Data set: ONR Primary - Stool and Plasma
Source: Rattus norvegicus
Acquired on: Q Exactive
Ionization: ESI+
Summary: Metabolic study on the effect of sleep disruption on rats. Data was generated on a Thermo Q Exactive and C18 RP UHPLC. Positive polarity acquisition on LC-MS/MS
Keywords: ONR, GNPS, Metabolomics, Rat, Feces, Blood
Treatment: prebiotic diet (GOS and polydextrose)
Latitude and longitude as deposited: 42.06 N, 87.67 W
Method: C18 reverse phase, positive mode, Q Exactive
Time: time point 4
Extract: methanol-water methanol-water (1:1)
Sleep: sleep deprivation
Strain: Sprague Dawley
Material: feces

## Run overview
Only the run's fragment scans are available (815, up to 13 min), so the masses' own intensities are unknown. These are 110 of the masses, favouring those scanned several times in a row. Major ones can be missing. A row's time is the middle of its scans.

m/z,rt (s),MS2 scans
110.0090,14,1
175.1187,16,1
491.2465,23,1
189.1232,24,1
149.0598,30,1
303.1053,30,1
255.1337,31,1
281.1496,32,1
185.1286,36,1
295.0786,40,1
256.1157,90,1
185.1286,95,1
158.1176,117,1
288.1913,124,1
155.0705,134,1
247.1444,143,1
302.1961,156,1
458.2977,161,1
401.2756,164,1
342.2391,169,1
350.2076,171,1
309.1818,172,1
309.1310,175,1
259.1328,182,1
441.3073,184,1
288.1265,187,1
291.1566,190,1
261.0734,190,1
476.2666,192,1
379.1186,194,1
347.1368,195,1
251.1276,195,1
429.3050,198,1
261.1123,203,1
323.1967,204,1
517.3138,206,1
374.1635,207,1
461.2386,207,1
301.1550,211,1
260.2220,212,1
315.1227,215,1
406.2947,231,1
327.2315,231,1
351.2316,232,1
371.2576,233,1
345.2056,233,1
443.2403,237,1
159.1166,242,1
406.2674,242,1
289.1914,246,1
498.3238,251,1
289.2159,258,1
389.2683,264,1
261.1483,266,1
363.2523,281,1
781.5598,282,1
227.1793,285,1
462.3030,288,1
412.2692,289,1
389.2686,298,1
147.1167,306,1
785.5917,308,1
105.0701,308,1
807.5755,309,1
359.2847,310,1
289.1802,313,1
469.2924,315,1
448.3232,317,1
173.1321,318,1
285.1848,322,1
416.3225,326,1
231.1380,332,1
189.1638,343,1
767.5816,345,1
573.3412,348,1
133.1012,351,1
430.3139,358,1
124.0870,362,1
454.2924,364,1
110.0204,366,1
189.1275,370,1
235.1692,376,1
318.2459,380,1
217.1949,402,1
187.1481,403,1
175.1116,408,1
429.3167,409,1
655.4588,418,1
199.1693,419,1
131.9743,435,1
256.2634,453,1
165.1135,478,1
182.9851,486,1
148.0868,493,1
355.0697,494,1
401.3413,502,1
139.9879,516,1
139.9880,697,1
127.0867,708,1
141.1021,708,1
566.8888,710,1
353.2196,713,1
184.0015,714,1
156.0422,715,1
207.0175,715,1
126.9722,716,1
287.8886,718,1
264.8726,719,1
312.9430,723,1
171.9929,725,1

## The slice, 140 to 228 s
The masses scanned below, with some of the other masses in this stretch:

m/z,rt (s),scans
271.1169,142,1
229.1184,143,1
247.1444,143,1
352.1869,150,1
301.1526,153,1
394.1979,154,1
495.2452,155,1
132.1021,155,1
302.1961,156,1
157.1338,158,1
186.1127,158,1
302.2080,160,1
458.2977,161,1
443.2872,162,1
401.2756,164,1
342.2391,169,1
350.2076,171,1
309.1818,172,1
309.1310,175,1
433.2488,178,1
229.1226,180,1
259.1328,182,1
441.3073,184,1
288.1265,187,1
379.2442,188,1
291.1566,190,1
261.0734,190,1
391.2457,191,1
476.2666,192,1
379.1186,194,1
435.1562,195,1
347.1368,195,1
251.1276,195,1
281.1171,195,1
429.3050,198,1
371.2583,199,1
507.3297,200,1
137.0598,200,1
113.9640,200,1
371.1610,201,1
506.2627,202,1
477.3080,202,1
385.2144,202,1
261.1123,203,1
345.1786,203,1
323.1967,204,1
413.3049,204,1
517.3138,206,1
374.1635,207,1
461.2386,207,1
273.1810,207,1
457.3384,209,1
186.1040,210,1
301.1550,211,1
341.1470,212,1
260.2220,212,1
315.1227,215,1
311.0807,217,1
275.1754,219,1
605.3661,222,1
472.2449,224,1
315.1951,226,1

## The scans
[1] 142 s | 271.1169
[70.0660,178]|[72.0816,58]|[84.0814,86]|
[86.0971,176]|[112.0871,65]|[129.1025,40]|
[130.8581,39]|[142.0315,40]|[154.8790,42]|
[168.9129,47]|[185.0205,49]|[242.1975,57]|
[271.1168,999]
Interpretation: By mass alone: 129.1025 C6H13N2O+, 112.0871 C5H10N3+, 86.0971 C5H12N+, 84.0814 C5H10N+.

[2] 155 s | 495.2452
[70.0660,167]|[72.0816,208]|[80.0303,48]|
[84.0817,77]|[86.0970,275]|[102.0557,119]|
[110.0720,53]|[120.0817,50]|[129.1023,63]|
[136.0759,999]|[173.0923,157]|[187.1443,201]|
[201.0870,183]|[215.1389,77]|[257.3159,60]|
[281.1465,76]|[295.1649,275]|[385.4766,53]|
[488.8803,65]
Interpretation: Tentative composition C23H35N4O8+. The call may need more than this one scan.
Fragment ions: 70.0660 = C4H8N+ | 72.0816 = C4H10N+ | 84.0817 = C5H10N+ | 86.0970 = C5H12N+ | 102.0557 = C4H8NO2+ | 110.0720 = C5H8N3+ | 120.0817 = C8H10N+ | 129.1023 = C6H13N2O+ | 136.0759 = C8H10NO+ | 173.0923 = C7H13N2O3+ | 187.1443 = C9H19N2O2+ | 201.0870 = C8H13N2O4+ | 215.1389 = C10H19N2O3+ | 281.1465 = C9H21N4O6+
Structure candidates for C23H34N4O8 [M+H]+, most likely first: 11% CC(C)CC(NC(=O)C(CO)NC(=O)C(N)CCC(=O)O)C(=O)NC(Cc1ccccc1)C(=O)O (in silico) | 89% none of these

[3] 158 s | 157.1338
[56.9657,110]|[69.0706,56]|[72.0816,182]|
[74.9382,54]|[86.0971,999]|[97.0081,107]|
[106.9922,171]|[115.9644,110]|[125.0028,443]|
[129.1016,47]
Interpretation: C8H17N2O+; most likely C8H16N2O as [M+H]+. No structure assigned.
Fragment ions: 69.0706 = C5H9+ loss of C3H8N2O | 72.0816 = C4H10N+ loss of C4H7NO | 86.0971 = C5H12N+ loss of C3H5NO

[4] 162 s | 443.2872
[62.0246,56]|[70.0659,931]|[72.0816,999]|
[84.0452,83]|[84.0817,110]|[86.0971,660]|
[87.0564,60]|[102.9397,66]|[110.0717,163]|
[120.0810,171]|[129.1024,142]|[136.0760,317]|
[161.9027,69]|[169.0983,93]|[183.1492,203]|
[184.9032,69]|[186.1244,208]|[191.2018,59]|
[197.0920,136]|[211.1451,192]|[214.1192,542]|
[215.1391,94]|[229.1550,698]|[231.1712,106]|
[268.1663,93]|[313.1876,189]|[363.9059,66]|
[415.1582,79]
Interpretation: By mass alone: 136.0760 C8H10NO+, 129.1024 C6H13N2O+, 120.0810 C8H10N+, 110.0717 C5H8N3+, 86.0971 C5H12N+, 84.0452 C4H6NO+, 72.0816 C4H10N+.

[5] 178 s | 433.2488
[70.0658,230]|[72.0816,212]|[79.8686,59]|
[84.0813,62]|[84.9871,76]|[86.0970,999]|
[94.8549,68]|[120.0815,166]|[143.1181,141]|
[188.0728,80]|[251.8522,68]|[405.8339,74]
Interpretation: Formula candidates: C27H33N2O3+, score 0.43. By mass alone: 143.1181 C7H15N2O+, 120.0815 C8H10N+, 86.0970 C5H12N+, 84.0813 C5H10N+, 70.0658 C4H8N+.

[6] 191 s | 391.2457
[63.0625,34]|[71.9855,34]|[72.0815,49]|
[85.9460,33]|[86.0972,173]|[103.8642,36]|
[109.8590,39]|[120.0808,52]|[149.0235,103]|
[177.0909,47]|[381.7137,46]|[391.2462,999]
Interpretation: By mass alone: 120.0808 C8H10N+, 86.0972 C5H12N+, 72.0815 C4H10N+.

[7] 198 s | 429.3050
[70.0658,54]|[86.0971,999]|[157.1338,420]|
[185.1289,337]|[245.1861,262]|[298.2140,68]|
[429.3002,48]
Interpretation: C21H41N4O5+; most likely C21H40N4O5 as [M+H]+. No structure assigned. Class: Polypeptides.
Fragment ions: 70.0658 = C4H8N+ | 86.0971 = C5H12N+ | 157.1338 = C8H17N2O+ | 185.1289 = C9H17N2O2+ | 245.1861 = C12H25N2O3+ | 298.2140 = C15H28N3O3+

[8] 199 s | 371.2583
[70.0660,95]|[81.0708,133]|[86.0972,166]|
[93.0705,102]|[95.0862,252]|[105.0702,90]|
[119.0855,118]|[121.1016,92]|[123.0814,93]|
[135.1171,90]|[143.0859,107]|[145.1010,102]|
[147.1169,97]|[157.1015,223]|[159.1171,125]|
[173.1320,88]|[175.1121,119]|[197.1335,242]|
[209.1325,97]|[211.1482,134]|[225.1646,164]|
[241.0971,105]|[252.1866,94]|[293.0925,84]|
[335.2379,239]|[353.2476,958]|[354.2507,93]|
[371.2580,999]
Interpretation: Losses from the precursor: 2 H2O to 335.2379. By mass alone: 159.1171 C12H15+, 157.1015 C12H13+, 147.1169 C11H15+, 143.0859 C11H11+, 135.1171 C10H15+, 121.1016 C9H13+, 119.0855 C9H11+, 105.0702 C8H9+, 95.0862 C7H11+, 93.0705 C7H9+, 86.0972 C5H12N+.

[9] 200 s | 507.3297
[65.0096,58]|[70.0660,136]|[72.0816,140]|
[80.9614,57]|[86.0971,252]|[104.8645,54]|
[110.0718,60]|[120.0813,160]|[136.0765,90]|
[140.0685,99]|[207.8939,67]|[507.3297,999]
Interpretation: By mass alone: 136.0765 C8H10NO+, 120.0813 C8H10N+, 110.0718 C5H8N3+, 86.0971 C5H12N+.

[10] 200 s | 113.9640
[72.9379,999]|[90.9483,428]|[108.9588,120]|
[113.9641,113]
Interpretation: Probably not a sample metabolite as such: iron adduct ion, FeC2H4NO+.

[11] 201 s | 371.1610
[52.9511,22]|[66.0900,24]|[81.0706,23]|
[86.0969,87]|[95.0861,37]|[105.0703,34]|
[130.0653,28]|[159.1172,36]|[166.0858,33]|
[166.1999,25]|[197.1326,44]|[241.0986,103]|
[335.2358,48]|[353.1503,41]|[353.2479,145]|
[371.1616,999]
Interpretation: By mass alone: 159.1172 C12H15+, 130.0653 C9H8N+, 105.0703 C8H9+, 95.0861 C7H11+, 86.0969 C5H12N+, 81.0706 C6H9+.

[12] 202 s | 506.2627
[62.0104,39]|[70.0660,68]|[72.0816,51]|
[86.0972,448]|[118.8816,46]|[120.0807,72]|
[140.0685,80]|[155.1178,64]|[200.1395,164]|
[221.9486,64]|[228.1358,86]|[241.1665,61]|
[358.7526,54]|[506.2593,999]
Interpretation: By mass alone: 120.0807 C8H10N+, 86.0972 C5H12N+, 72.0816 C4H10N+.

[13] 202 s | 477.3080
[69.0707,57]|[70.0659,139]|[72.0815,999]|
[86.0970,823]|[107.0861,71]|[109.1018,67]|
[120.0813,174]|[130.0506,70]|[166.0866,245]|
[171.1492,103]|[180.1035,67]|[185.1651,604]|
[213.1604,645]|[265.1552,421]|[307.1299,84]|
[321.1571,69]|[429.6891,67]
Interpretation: C25H41N4O5+; most likely C25H40N4O5 as [M+H]+. No structure assigned. Class: Polypeptides.
Fragment ions: 69.0707 = C5H9+ | 70.0659 = C4H8N+ | 72.0815 = C4H10N+ | 86.0970 = C5H12N+ | 107.0861 = C8H11+ | 109.1018 = C8H13+ | 120.0813 = C8H10N+ | 130.0506 = C5H8NO3+ | 166.0866 = C9H12NO2+ | 171.1492 = C9H19N2O+ | 185.1651 = C10H21N2O+ | 213.1604 = C11H21N2O2+ | 265.1552 = C14H21N2O3+ | 307.1299 = C15H19N2O5+ | 321.1571 = C15H21N4O4+
Structure candidates for C25H40N4O5 [M+H]+, most likely first: 19% CCC(C)C(N)C(=O)NC(C(=O)NC(C(=O)NC(Cc1ccccc1)C(=O)O)C(C)C)C(C)C (in silico) | 3% CC(C)CC(N)C(=O)NC(C(=O)NC(C(=O)NC(Cc1ccccc1)C(=O)O)C(C)C)C(C)C (in silico) | 78% none of these

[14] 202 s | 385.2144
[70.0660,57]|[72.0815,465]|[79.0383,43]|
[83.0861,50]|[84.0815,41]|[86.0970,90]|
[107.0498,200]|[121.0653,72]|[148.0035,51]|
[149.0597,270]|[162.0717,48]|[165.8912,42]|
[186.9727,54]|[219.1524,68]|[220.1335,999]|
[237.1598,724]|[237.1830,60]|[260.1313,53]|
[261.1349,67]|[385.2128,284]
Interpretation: By mass alone: 121.0653 C8H9O+, 107.0498 C7H7O+, 86.0970 C5H12N+, 72.0815 C4H10N+.

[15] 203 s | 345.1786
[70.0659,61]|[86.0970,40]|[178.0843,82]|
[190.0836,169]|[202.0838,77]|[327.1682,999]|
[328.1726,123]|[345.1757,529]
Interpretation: Formula candidates: C17H26N2NaO4+, score 0.16. Losses from the precursor: H2O to 327.1682.

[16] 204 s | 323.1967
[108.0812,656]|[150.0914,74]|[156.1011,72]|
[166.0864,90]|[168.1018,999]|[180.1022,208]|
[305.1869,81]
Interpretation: Tentative composition C17H27N2O4+. Another ion of the same compound would help confirm this.
Fragment ions: 108.0812 = C7H10N+ | 150.0914 = C9H12NO+ | 166.0864 = C9H12NO2+ | 168.1018 = C9H14NO2+ | 180.1022 = C10H14NO2+ | 305.1869 = C17H25N2O3+ loss of H2O

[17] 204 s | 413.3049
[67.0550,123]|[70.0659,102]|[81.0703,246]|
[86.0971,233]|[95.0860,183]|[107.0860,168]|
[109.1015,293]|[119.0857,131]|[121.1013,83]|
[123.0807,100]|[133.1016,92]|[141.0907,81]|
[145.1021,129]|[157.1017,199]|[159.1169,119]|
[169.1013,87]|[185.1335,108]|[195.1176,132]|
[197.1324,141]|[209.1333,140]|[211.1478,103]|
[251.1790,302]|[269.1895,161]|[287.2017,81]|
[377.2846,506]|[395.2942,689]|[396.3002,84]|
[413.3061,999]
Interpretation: Losses from the precursor: 2 H2O to 377.2846. By mass alone: 169.1013 C13H13+, 159.1169 C12H15+, 157.1017 C12H13+, 145.1021 C11H13+, 133.1016 C10H13+, 123.0807 C8H11O+, 121.1013 C9H13+, 119.0857 C9H11+, 109.1015 C8H13+, 107.0860 C8H11+, 95.0860 C7H11+, 86.0971 C5H12N+, 81.0703 C6H9+, 70.0659 C4H8N+, 67.0550 C5H7+.

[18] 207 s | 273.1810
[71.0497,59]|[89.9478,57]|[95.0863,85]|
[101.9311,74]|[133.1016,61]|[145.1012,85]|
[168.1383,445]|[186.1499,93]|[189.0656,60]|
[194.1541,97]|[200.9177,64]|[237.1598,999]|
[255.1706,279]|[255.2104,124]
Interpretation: C13H25N2O4+; most likely C13H24N2O4 as [M+H]+. No structure assigned. Class: Fatty Acyls.
Fragment ions: 71.0497 = C4H7O+ | 95.0863 = C7H11+ | 133.1016 = C10H13+ | 145.1012 = C11H13+ | 168.1383 = C10H18NO+ | 186.1499 = C10H20NO2+ loss of C3H5NO2 | 194.1541 = C12H20NO+ loss of CH5NO3 | 237.1598 = C13H21N2O2+ loss of 2 H2O | 255.1706 = C13H23N2O3+ loss of H2O

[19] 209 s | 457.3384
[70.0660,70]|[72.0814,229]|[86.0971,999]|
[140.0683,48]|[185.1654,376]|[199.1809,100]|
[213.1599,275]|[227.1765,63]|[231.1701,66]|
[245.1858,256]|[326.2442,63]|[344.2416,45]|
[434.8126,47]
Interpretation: C23H45N4O5+; most likely C23H44N4O5 as [M+H]+. No structure assigned.
Fragment ions: 70.0660 = C4H8N+ | 72.0814 = C4H10N+ | 86.0971 = C5H12N+ | 185.1654 = C10H21N2O+ | 199.1809 = C11H23N2O+ | 213.1599 = C11H21N2O2+ | 227.1765 = C12H23N2O2+ | 231.1701 = C11H23N2O3+ | 245.1858 = C12H25N2O3+ | 326.2442 = C17H32N3O3+

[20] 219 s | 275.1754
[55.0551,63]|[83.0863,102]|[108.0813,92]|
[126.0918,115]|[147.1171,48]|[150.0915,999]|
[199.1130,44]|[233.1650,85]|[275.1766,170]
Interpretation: C16H23N2O2+; most likely C16H22N2O2 as [M+H]+. No structure assigned.
Fragment ions: 55.0551 = C4H7+ | 83.0863 = C6H11+ | 108.0813 = C7H10N+ | 126.0918 = C7H12NO+ | 147.1171 = C11H15+ | 150.0915 = C9H12NO+ | 199.1130 = C14H15O+ loss of C2H8N2O | 233.1650 = C14H21N2O+ loss of C2H2O | 275.1766 = C16H23N2O2+ precursor

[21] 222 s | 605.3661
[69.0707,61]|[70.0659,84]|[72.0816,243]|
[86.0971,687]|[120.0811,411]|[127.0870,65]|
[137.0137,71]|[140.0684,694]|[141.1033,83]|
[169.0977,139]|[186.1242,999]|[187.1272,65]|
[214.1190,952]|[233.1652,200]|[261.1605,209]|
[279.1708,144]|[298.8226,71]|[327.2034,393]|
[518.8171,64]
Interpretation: C30H49N6O7+; most likely C30H48N6O7 as [M+H]+. No structure assigned.
Fragment ions: 69.0707 = C5H9+ | 70.0659 = C4H8N+ | 72.0816 = C4H10N+ | 86.0971 = C5H12N+ | 120.0811 = C8H10N+ | 127.0870 = C6H11N2O+ | 141.1033 = C7H13N2O+ | 169.0977 = C8H13N2O2+ | 186.1242 = C8H16N3O2+ | 214.1190 = C9H16N3O3+ | 233.1652 = C14H21N2O+ | 261.1605 = C15H21N2O2+ | 279.1708 = C15H23N2O3+ | 327.2034 = C15H27N4O4+

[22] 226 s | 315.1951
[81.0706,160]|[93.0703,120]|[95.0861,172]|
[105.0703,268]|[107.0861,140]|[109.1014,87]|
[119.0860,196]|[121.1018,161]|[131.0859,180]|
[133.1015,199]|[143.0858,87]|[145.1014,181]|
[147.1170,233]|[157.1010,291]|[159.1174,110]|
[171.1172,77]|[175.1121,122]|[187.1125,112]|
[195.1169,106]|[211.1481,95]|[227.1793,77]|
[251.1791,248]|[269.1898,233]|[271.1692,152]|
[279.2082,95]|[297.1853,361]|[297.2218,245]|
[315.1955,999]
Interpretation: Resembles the [M+H-H2O]+ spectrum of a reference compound (C=C1CCC2C(C)(C(=O)O)CCCC2(C)C1CCC(=CCO)CO, m/z 319.2268); the precursor differs by -H4. Ion formula C20H27O3+. The formula is firmer than the structure.
Fragment ions: 81.0706 = C6H9+ | 93.0703 = C7H9+ | 95.0861 = C7H11+ | 105.0703 = C8H9+ | 107.0861 = C8H11+ | 109.1014 = C8H13+ | 119.0860 = C9H11+ | 121.1018 = C9H13+ | 131.0859 = C10H11+ | 133.1015 = C10H13+ | 143.0858 = C11H11+ | 145.1014 = C11H13+ | 147.1170 = C11H15+ | 157.1010 = C12H13+ | 159.1174 = C12H15+ | 171.1172 = C13H15+ | 187.1125 = C13H15O+ | 195.1169 = C15H15+ | 211.1481 = C16H19+ | 269.1898 = C19H25O+ loss of CH2O2 | 297.1853 = C20H25O2+ loss of H2O | 315.1955 = C20H27O3+ precursor

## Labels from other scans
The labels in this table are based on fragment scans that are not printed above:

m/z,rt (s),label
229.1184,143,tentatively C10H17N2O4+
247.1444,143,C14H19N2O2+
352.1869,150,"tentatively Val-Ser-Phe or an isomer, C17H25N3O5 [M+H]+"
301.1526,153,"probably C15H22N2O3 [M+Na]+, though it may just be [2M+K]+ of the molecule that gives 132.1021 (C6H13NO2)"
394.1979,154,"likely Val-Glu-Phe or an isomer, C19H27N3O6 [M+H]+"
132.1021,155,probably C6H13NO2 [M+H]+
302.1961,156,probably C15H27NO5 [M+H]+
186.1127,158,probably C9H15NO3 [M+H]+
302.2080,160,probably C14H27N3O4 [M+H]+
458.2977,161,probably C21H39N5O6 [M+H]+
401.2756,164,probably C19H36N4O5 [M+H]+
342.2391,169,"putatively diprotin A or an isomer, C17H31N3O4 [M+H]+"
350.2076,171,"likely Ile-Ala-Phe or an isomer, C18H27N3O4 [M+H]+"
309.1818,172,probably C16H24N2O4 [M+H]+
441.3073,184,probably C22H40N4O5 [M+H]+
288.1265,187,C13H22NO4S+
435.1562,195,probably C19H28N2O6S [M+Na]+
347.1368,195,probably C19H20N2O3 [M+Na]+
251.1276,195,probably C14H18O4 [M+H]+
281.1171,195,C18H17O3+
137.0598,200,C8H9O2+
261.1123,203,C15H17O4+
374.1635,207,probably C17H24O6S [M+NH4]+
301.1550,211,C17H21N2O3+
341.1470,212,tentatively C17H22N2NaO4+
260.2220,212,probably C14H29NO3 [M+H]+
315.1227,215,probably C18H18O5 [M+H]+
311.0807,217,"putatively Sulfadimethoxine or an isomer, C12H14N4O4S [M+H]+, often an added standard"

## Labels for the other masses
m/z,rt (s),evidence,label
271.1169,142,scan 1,not assigned
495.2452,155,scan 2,tentatively C23H35N4O8+
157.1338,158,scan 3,probably C8H16N2O [M+H]+
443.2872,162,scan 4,not assigned
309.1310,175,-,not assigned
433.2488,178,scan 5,not assigned
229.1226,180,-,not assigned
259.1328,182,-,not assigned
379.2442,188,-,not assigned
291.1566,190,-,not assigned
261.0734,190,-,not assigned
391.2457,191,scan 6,not assigned
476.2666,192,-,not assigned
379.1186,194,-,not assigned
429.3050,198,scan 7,probably C21H40N4O5 [M+H]+
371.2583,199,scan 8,not assigned
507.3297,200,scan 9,not assigned
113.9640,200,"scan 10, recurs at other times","probably an iron adduct ion (perhaps background, or a peak's tail)"
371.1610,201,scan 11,not assigned
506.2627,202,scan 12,not assigned
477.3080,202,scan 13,probably C25H40N4O5 [M+H]+
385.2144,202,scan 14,not assigned
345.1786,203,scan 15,not assigned
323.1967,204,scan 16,tentatively C17H27N2O4+
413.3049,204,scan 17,not assigned
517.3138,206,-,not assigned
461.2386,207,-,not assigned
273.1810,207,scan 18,probably C13H24N2O4 [M+H]+
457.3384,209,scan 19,probably C23H44N4O5 [M+H]+
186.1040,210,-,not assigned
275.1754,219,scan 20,probably C16H22N2O2 [M+H]+
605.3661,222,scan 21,probably C30H48N6O7 [M+H]+
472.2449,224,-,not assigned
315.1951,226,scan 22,C20H27O3+